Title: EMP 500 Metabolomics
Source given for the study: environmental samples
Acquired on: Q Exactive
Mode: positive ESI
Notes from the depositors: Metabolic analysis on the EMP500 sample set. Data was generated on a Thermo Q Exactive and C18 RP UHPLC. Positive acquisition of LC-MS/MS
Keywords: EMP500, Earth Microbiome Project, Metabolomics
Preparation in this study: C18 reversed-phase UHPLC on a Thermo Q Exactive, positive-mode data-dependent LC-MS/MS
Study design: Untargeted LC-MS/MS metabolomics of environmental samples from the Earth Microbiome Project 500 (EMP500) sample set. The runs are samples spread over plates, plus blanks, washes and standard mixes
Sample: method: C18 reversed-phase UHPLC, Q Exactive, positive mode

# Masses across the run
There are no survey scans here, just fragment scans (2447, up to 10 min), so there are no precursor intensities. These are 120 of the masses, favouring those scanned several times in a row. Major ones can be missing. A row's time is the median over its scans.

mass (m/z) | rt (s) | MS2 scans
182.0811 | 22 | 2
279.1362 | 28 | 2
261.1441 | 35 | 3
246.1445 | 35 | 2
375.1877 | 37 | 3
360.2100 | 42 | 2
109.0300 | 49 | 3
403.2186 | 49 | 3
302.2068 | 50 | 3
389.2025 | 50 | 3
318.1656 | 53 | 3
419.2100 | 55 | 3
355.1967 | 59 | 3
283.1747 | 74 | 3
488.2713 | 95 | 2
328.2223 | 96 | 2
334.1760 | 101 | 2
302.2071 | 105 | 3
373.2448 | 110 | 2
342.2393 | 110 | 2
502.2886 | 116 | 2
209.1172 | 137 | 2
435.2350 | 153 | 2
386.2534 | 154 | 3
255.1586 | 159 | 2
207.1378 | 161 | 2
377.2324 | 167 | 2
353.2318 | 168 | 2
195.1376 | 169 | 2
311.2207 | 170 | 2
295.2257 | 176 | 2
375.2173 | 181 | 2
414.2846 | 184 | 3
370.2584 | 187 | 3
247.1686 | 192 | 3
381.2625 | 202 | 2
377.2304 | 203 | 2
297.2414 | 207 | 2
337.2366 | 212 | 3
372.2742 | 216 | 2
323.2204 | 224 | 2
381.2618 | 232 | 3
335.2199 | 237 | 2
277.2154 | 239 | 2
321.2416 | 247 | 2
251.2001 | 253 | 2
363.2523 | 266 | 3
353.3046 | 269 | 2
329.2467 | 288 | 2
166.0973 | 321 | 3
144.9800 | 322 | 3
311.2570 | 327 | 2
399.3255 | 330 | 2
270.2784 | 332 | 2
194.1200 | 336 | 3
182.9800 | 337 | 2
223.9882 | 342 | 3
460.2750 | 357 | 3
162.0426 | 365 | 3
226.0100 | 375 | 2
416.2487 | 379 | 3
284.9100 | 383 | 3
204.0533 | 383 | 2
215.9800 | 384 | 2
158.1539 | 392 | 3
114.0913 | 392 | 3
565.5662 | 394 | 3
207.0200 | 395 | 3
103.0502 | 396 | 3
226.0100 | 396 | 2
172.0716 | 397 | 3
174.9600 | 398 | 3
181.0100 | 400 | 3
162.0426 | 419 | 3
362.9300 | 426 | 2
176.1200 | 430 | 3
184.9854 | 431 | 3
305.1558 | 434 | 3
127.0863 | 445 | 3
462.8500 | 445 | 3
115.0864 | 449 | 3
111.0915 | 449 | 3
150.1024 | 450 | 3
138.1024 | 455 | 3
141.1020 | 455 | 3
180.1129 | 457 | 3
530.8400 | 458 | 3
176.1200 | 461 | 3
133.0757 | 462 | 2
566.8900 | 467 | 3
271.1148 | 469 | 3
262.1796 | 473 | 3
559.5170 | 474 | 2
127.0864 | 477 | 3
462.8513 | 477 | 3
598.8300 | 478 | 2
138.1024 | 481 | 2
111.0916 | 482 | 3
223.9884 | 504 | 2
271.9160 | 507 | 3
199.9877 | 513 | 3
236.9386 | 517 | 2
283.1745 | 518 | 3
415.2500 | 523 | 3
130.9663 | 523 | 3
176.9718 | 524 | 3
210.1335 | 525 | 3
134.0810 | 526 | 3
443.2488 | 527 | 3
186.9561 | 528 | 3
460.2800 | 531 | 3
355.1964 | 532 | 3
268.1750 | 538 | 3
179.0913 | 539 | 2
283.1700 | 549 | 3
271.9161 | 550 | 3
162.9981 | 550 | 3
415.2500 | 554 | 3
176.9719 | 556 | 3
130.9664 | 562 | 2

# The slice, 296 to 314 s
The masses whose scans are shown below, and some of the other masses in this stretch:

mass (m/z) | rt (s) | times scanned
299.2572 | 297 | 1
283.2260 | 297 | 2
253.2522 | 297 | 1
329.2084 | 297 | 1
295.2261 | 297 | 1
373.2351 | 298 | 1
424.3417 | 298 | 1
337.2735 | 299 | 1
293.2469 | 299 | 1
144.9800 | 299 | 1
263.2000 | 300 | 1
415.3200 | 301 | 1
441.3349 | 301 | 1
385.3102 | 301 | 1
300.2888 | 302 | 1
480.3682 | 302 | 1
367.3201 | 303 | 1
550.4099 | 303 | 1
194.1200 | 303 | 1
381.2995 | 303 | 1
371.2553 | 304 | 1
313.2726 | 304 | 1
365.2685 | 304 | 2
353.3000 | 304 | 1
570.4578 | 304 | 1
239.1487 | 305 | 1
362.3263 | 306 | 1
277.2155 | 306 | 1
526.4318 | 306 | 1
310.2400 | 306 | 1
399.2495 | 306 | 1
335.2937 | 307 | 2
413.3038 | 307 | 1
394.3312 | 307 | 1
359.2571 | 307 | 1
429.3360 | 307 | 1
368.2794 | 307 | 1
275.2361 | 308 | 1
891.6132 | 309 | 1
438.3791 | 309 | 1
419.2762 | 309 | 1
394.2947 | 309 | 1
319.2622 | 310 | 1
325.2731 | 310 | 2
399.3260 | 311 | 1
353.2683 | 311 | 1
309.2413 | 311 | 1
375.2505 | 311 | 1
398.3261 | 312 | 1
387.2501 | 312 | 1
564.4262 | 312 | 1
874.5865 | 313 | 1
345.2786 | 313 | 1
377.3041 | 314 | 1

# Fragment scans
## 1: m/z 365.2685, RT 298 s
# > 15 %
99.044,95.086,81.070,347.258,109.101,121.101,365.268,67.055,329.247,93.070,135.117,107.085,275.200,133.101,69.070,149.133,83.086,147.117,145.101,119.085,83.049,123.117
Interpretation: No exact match. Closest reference: FA 18:3;O ([M+H-H2O]+ 277.2162), shifted by +88.0524 (+C4H8O2). Ion formula C22H37O4+. The scaffold is a hypothesis.
Assigned peaks:
365.268: C22H37O4+ (precursor)
347.258: C22H35O3+ (H2O lost)
329.247: C22H33O2+ (2 H2O lost)
149.133: C11H17+
147.117: C11H15+
145.101: C11H13+
135.117: C10H15+
133.101: C10H13+
123.117: C9H15+
119.085: C9H11+
109.101: C8H13+
107.085: C8H11+
95.086: C7H11+
93.070: C7H9+
83.086: C6H11+
81.070: C6H9+
69.070: C5H9+
67.055: C5H7+

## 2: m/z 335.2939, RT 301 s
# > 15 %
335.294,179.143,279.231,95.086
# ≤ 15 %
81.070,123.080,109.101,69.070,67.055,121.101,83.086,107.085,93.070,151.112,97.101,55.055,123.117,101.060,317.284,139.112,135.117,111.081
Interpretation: Ion formula C22H39O2+; adduct and structure open.
Assigned peaks:
335.294: C22H39O2+ (precursor)
317.284: C22H37O+ (H2O lost)
279.231: C18H31O2+ (C4H8 lost)
179.143: C12H19O+
151.112: C10H15O+
139.112: C9H15O+
135.117: C10H15+
123.117: C9H15+
123.080: C8H11O+
111.081: C7H11O+
109.101: C8H13+
107.085: C8H11+
101.060: C5H9O2+
97.101: C7H13+
95.086: C7H11+
93.070: C7H9+
83.086: C6H11+
81.070: C6H9+
69.070: C5H9+
67.055: C5H7+
55.055: C4H7+

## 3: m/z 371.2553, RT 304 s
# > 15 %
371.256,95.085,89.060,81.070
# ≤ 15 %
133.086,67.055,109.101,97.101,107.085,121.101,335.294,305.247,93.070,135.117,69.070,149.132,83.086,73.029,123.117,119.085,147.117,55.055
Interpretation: Tentative composition C24H35O3+. This scan alone may not settle the call.
Assigned peaks:
371.256: C24H35O3+ (precursor)
305.247: C20H33O2+ (C4H2O lost)
149.132: C11H17+
147.117: C11H15+
135.117: C10H15+
123.117: C9H15+
119.085: C9H11+
109.101: C8H13+
107.085: C8H11+
97.101: C7H13+
95.085: C7H11+
93.070: C7H9+
83.086: C6H11+
81.070: C6H9+
73.029: C3H5O2+
69.070: C5H9+
67.055: C5H7+
55.055: C4H7+

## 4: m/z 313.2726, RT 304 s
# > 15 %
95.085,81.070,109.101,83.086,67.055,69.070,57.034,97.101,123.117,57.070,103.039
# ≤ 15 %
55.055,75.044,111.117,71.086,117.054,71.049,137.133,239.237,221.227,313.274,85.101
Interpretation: Ion C19H37O3+, likely [M+H]+ of C19H36O3; structure open. Likely class: Fatty Acyls.
Assigned peaks:
313.274: C19H37O3+ (precursor)
239.237: C16H31O+ (C3H6O2 lost)
221.227: C16H29+ (C3H8O3 lost)
137.133: C10H17+
123.117: C9H15+
117.054: C5H9O3+
111.117: C8H15+
109.101: C8H13+
103.039: C4H7O3+
97.101: C7H13+
95.085: C7H11+
85.101: C6H13+
83.086: C6H11+
81.070: C6H9+
75.044: C3H7O2+
71.086: C5H11+
71.049: C4H7O+
69.070: C5H9+
67.055: C5H7+
57.070: C4H9+
57.034: C3H5O+
55.055: C4H7+

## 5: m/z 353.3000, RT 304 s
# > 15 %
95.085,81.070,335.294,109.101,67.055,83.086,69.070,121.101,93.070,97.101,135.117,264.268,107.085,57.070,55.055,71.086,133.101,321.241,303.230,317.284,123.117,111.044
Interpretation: By mass alone: 135.117 C10H15+, 133.101 C10H13+, 123.117 C9H15+, 109.101 C8H13+, 107.085 C8H11+, 97.101 C7H13+, 95.085 C7H11+, 93.070 C7H9+, 83.086 C6H11+, 81.070 C6H9+, 71.086 C5H11+, 69.070 C5H9+, 67.055 C5H7+, 57.070 C4H9+, 55.055 C4H7+.

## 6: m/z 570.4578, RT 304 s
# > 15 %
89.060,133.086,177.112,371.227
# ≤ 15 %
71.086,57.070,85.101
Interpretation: Ion C29H64NO9+, likely [M+NH4]+ of C29H60O9; structure open. Likely class: Organooxygen compounds.
Possible structures for C29H60O9 [M+NH4]+ (probability):
CCCCCCCCCCCC(C)OCCOCCOCCOCCOCCOCCOCCOCCO, p=26%
CCCCCCCCCCCCCOCCOCCOCCOCCOCCOCCOCCOCCO, p=14%
CCCCCCCCCCC(CC)OCCOCCOCCOCCOCCOCCOCCOCCO (in silico), p=4%
CCCCCCC(CCCCCC)OCCOCCOCCOCCOCCOCCOCCOCCO (in silico), p=3%
none of these, p=53%
Assigned peaks:
371.227: C16H35O9+
177.112: C8H17O4+
133.086: C6H13O3+
89.060: C4H9O2+
85.101: C6H13+
71.086: C5H11+
57.070: C4H9+

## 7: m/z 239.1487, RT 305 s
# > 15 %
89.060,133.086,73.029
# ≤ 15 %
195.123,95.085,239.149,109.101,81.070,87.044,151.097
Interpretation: [M+H]+ of C10H22O6, probably pentaethylene glycol, OCCOCCOCCOCCOCCO.
Possible structures for C10H22O6 [M+H]+ (probability):
pentaethylene glycol, OCCOCCOCCOCCOCCO, p=87%
none of these, p=13%
Assigned peaks:
239.149: C10H23O6+ (precursor)
195.123: C8H19O5+ (C2H4O lost)
151.097: C6H15O4+ (piece *OCCOCCOCCO)
133.086: C6H13O3+ (piece *CCOCCOCCO)
109.101: C8H13+
95.085: C7H11+
89.060: C4H9O2+ (piece *CCOCCO)
87.044: C4H7O2+
81.070: C6H9+
73.029: C3H5O2+

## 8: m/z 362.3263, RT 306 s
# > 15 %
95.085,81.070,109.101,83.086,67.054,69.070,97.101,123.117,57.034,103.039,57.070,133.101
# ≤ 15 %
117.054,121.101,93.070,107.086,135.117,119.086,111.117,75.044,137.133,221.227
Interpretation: Ion C20H44NO4+, likely [M+NH4]+ of C20H40O4; structure open.
Assigned peaks:
137.133: C10H17+
135.117: C10H15+
133.101: C10H13+
123.117: C9H15+
119.086: C9H11+
117.054: C5H9O3+
111.117: C8H15+
109.101: C8H13+
107.086: C8H11+
103.039: C4H7O3+
97.101: C7H13+
95.085: C7H11+
93.070: C7H9+
83.086: C6H11+
81.070: C6H9+
75.044: C3H7O2+
69.070: C5H9+
67.054: C5H7+
57.070: C4H9+
57.034: C3H5O+

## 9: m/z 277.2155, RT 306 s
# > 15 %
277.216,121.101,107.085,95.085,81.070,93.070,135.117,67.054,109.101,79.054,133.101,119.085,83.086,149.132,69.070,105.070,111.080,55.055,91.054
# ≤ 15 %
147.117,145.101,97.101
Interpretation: Ion formula C18H29O2+; adduct and structure open.
Assigned peaks:
277.216: C18H29O2+ (precursor)
149.132: C11H17+
147.117: C11H15+
145.101: C11H13+
135.117: C10H15+
133.101: C10H13+
119.085: C9H11+
111.080: C7H11O+
109.101: C8H13+
107.085: C8H11+
105.070: C8H9+
97.101: C7H13+
95.085: C7H11+
93.070: C7H9+
91.054: C7H7+
83.086: C6H11+
81.070: C6H9+
79.054: C6H7+
69.070: C5H9+
67.054: C5H7+
55.055: C4H7+

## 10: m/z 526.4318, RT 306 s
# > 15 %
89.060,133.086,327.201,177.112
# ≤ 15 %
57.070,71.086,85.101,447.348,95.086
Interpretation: Ion C27H60NO8+, likely [M+NH4]+ of C27H56O8; structure open.
Possible structures for C27H56O8 [M+NH4]+ (probability):
CCCCCCCCCCCCCOCCOCCOCCOCCOCCOCCOCCO, p=19%
CCCCCCCCCCCC(C)OCCOCCOCCOCCOCCOCCOCCO (in silico), p=10%
none of these, p=71%
Assigned peaks:
327.201: C14H31O8+
95.086: C7H11+
85.101: C6H13+
71.086: C5H11+
57.070: C4H9+

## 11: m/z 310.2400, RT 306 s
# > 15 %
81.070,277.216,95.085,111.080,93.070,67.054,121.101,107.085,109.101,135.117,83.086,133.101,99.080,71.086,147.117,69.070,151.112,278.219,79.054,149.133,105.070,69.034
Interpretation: By mass alone: 109.101 C8H13+, 107.085 C8H11+, 105.070 C8H9+, 95.085 C7H11+, 93.070 C7H9+, 83.086 C6H11+, 81.070 C6H9+, 79.054 C6H7+, 71.086 C5H11+, 69.070 C5H9+, 69.034 C4H5O+, 67.054 C5H7+.

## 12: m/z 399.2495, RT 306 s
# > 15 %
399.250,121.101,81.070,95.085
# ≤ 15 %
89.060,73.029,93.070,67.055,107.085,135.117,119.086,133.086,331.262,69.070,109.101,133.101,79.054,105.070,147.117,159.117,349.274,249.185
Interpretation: Tentatively Tri(butoxyethyl)phosphate, CCCCOCCOP(=O)(OCCOCCCC)OCCOCCCC (C18H39O7P, [M+H]+). This scan alone may not settle the call.
Possible structures for C18H39O7P [M+H]+ (probability):
Tri(butoxyethyl)phosphate, CCCCOCCOP(=O)(OCCOCCCC)OCCOCCCC, p=66%
none of these, p=34%
Assigned peaks:
399.250: C18H40O7P+ (precursor)
249.185: C16H25O2+
159.117: C12H15+
147.117: C11H15+
135.117: C10H15+
133.101: C10H13+
133.086: C6H13O3+
119.086: C9H11+
109.101: C8H13+
107.085: C8H11+
105.070: C8H9+
95.085: C7H11+
93.070: C7H9+
89.060: C4H9O2+
81.070: C6H9+
79.054: C6H7+
73.029: C3H5O2+
69.070: C5H9+
67.055: C5H7+

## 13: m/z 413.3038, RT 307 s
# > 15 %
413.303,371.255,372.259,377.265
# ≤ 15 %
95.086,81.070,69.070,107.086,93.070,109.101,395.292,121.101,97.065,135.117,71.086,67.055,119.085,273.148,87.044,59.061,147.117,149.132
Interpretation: Tentative composition C27H41O3+.
Possible structures (probability):
12alpha-deoxoscalarin, CC(=O)OC1CC2C3(C)CCCC(C)(C)C3CCC2(C)C2CC=C3COC(O)C3C12C as [M+H-H2O]+, p=7%
CC(C)=CCCC(C)=CCCC(C)=CCCC(C)(O)CCC1=CC(=O)C=C(C)C1=O as [M+H]+, p=3%
none of these, p=90%
Assigned peaks:
413.303: C27H41O3+ (precursor)
395.292: C27H39O2+ (H2O lost)
273.148: C17H21O3+
149.132: C11H17+
147.117: C11H15+
135.117: C10H15+
119.085: C9H11+
109.101: C8H13+
107.086: C8H11+
97.065: C6H9O+
95.086: C7H11+
93.070: C7H9+
87.044: C4H7O2+
81.070: C6H9+
71.086: C5H11+
69.070: C5H9+
67.055: C5H7+

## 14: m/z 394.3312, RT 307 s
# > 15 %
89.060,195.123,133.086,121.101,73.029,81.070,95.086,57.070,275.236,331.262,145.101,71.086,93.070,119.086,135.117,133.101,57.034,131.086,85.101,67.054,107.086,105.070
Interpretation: Tentative composition C24H44NO3+.
Assigned peaks:
331.262: C22H35O2+
275.236: C19H31O+
145.101: C11H13+
135.117: C10H15+
133.101: C10H13+
131.086: C10H11+
119.086: C9H11+
107.086: C8H11+
105.070: C8H9+
95.086: C7H11+
93.070: C7H9+
85.101: C6H13+
81.070: C6H9+
73.029: C3H5O2+
71.086: C5H11+
67.054: C5H7+
57.070: C4H9+
57.034: C3H5O+

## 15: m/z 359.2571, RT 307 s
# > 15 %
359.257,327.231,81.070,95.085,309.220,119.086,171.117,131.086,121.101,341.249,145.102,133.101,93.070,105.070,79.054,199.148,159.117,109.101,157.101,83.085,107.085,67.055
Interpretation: Ion formula C23H35O3+; adduct and structure open.
Assigned peaks:
359.257: C23H35O3+ (precursor)
341.249: C23H33O2+ (H2O lost)
327.231: C22H31O2+ (CH4O lost)
309.220: C22H29O+
199.148: C15H19+
171.117: C13H15+
159.117: C12H15+
157.101: C12H13+
145.102: C11H13+
133.101: C10H13+
131.086: C10H11+
119.086: C9H11+
109.101: C8H13+
107.085: C8H11+
105.070: C8H9+
95.085: C7H11+
93.070: C7H9+
83.085: C6H11+
81.070: C6H9+
79.054: C6H7+
67.055: C5H7+

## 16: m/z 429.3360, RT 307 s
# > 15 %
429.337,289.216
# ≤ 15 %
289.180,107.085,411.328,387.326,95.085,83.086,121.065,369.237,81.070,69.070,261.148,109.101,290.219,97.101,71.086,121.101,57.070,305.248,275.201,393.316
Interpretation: Ion formula C28H45O3+; adduct and structure open.
Assigned peaks:
429.337: C28H45O3+ (precursor)
411.328: C28H43O2+ (H2O lost)
393.316: C28H41O+ (2 H2O lost)
387.326: C26H43O2+ (C2H2O lost)
305.248: C20H33O2+
289.216: C19H29O2+
289.180: C18H25O3+
275.201: C18H27O2+
261.148: C16H21O3+
121.065: C8H9O+
109.101: C8H13+
107.085: C8H11+
97.101: C7H13+
95.085: C7H11+
83.086: C6H11+
81.070: C6H9+
71.086: C5H11+
69.070: C5H9+
57.070: C4H9+

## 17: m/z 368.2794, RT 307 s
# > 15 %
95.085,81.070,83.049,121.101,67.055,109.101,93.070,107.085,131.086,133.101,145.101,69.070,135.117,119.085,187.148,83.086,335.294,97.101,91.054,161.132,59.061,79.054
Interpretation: Ion C21H38NO4+, likely [M+NH4]+ of C21H34O4; structure open.
Assigned peaks:
187.148: C14H19+
161.132: C12H17+
145.101: C11H13+
135.117: C10H15+
133.101: C10H13+
131.086: C10H11+
119.085: C9H11+
109.101: C8H13+
107.085: C8H11+
97.101: C7H13+
95.085: C7H11+
93.070: C7H9+
91.054: C7H7+
83.086: C6H11+
83.049: C5H7O+
81.070: C6H9+
79.054: C6H7+
69.070: C5H9+
67.055: C5H7+

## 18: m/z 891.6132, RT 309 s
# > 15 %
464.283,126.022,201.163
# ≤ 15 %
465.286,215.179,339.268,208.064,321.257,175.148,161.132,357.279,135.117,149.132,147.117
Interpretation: Ion C50H87N2O9S+, likely [M+NH4]+ of C50H83NO9S; structure open. Likely class: Steroids and steroid derivatives.
Possible structures for C50H83NO9S [M+NH4]+ (probability):
CC(CCC(=O)OC1CCC2(C)C(C1)CC(O)C1C2CCC2(C)C(C(C)CCC(=O)NCCS(=O)(=O)O)CCC12)C1CCC2C3C(O)CC4CC(O)CCC4(C)C3CCC12C, p=45%
CC(CCC(=O)OC1CC2CC(O)CCC2(C)C2CCC3(C)C(C(C)CCC(=O)NCCS(=O)(=O)O)CCC3C12)C1CCC2C3C(O)CC4CC(O)CCC4(C)C3CCC12C, p=5%
none of these, p=50%
Assigned peaks:
357.279: C24H37O2+
339.268: C24H35O+
215.179: C16H23+
208.064: C7H14NO4S+
201.163: C15H21+
175.148: C13H19+
161.132: C12H17+
149.132: C11H17+
147.117: C11H15+
135.117: C10H15+
126.022: C2H8NO3S+

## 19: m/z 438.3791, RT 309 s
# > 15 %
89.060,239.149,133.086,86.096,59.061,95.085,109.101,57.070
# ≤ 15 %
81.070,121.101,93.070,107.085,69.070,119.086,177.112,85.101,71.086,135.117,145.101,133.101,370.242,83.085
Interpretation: Tentative composition C23H52NO6+. This scan alone may not settle the call.
Assigned peaks:
239.149: C10H23O6+
145.101: C11H13+
135.117: C10H15+
133.101: C10H13+
119.086: C9H11+
109.101: C8H13+
107.085: C8H11+
95.085: C7H11+
93.070: C7H9+
85.101: C6H13+
83.085: C6H11+
81.070: C6H9+
71.086: C5H11+
69.070: C5H9+
57.070: C4H9+

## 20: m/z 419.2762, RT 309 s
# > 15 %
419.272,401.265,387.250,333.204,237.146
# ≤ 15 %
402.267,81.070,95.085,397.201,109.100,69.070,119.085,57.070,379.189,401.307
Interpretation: Precursor loses H2O to 401.265, CH4O to 387.250. By mass alone: 119.085 C9H11+, 109.100 C8H13+, 95.085 C7H11+, 81.070 C6H9+, 69.070 C5H9+, 57.070 C4H9+. Candidate ion formulas, none certain: C23H40NaO5+ 0.20.

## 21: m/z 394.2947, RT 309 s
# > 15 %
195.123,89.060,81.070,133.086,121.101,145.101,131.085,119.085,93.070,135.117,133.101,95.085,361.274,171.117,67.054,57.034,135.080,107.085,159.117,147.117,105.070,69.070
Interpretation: Tentative composition C23H40NO4+.
Assigned peaks:
171.117: C13H15+
159.117: C12H15+
147.117: C11H15+
145.101: C11H13+
135.117: C10H15+
135.080: C9H11O+
133.101: C10H13+
131.085: C10H11+
119.085: C9H11+
107.085: C8H11+
105.070: C8H9+
95.085: C7H11+
93.070: C7H9+
81.070: C6H9+
69.070: C5H9+
67.054: C5H7+
57.034: C3H5O+

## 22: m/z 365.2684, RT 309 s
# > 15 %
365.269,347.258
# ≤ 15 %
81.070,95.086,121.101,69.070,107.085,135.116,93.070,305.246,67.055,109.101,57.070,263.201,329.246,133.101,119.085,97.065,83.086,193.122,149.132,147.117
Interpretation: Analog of FA 18:4; mass difference +88.0524, +C4H8O2. Formula C22H36O4, [M+H]+. The formula is firmer than the structure.
Assigned peaks:
365.269: C22H37O4+ (precursor)
347.258: C22H35O3+ (H2O lost)
193.122: C12H17O2+
149.132: C11H17+
147.117: C11H15+
135.116: C10H15+
133.101: C10H13+
119.085: C9H11+
109.101: C8H13+
107.085: C8H11+
97.065: C6H9O+
95.086: C7H11+
93.070: C7H9+
83.086: C6H11+
81.070: C6H9+
69.070: C5H9+
67.055: C5H7+
57.070: C4H9+

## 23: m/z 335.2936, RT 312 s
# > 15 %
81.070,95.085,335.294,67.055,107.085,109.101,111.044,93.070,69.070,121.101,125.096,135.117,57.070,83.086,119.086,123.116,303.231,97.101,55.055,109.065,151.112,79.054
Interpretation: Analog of Chaulmoogric Acid (O=C(O)CCCCCCCCCCCCC1C=CCC1); mass difference +54.0470, +C4H6. Ion C22H39O2+, neutral C22H38O2. The link is tentative.
Assigned peaks:
335.294: C22H39O2+ (precursor)
151.112: C10H15O+
135.117: C10H15+
125.096: C8H13O+
123.116: C9H15+
119.086: C9H11+
111.044: C6H7O2+
109.101: C8H13+
109.065: C7H9O+
107.085: C8H11+
97.101: C7H13+
95.085: C7H11+
93.070: C7H9+
83.086: C6H11+
81.070: C6H9+
79.054: C6H7+
69.070: C5H9+
67.055: C5H7+
57.070: C4H9+
55.055: C4H7+

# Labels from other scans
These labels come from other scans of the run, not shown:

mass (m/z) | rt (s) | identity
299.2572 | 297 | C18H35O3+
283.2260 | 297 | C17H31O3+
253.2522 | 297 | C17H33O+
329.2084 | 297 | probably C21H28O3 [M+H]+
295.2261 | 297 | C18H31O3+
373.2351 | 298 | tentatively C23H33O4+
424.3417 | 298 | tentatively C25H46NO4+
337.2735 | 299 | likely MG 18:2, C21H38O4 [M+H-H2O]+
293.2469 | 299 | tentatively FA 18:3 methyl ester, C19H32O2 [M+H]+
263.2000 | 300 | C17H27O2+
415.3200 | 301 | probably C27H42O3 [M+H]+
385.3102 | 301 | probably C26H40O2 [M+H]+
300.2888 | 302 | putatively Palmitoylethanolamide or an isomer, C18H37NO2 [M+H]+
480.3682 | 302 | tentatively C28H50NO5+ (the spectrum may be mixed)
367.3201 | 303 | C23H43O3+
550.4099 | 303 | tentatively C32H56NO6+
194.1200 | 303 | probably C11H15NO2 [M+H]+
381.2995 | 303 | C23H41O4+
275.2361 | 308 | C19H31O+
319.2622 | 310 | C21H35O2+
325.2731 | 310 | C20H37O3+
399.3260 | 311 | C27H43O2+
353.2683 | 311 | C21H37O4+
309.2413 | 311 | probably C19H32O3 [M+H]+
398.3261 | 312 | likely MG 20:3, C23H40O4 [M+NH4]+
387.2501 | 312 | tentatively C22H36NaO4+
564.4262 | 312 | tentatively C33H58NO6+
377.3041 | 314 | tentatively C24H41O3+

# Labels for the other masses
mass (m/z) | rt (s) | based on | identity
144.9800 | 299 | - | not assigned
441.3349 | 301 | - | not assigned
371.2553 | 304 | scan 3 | tentatively C24H35O3+
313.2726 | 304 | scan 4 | probably C19H36O3 [M+H]+
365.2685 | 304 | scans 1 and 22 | probably C22H36O4 [M+H]+
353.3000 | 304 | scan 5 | not assigned
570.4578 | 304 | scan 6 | probably C29H60O9 [M+NH4]+
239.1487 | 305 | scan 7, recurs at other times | likely pentaethylene glycol, C10H22O6 [M+H]+, usually a lab contaminant (perhaps background, or a peak's tail)
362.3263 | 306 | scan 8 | probably C20H40O4 [M+NH4]+
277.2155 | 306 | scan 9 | C18H29O2+
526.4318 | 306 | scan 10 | probably C27H56O8 [M+NH4]+
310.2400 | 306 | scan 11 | not assigned
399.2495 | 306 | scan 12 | tentatively Tri(butoxyethyl)phosphate, C18H39O7P [M+H]+, usually a lab contaminant
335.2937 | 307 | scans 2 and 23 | C22H39O2+
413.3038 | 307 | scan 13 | tentatively C27H41O3+
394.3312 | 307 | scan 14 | tentatively C24H44NO3+
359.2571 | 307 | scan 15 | C23H35O3+
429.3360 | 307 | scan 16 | C28H45O3+
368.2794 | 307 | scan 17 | probably C21H34O4 [M+NH4]+
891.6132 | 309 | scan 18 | probably C50H83NO9S [M+NH4]+
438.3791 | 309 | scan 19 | tentatively C23H52NO6+
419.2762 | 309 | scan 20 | not assigned
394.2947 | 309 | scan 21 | tentatively C23H40NO4+
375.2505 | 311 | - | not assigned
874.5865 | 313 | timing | probably [M+H]+ of the molecule that gives 891.6132 (C50H83NO9S)
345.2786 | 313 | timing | probably [M+H-2H2O]+ of the molecule that gives 398.3261 (likely MG 20:3)

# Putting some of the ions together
- At 309 s, 2 masses probably come from one molecule, C50H83NO9S: 891.6132 [M+NH4]+ and 874.5865 [M+H]+.
- At 312 s, 2 masses probably come from one molecule, likely MG 20:3 (C23H40O4): 398.3261 [M+NH4]+ and 345.2786 [M+H-2H2O]+.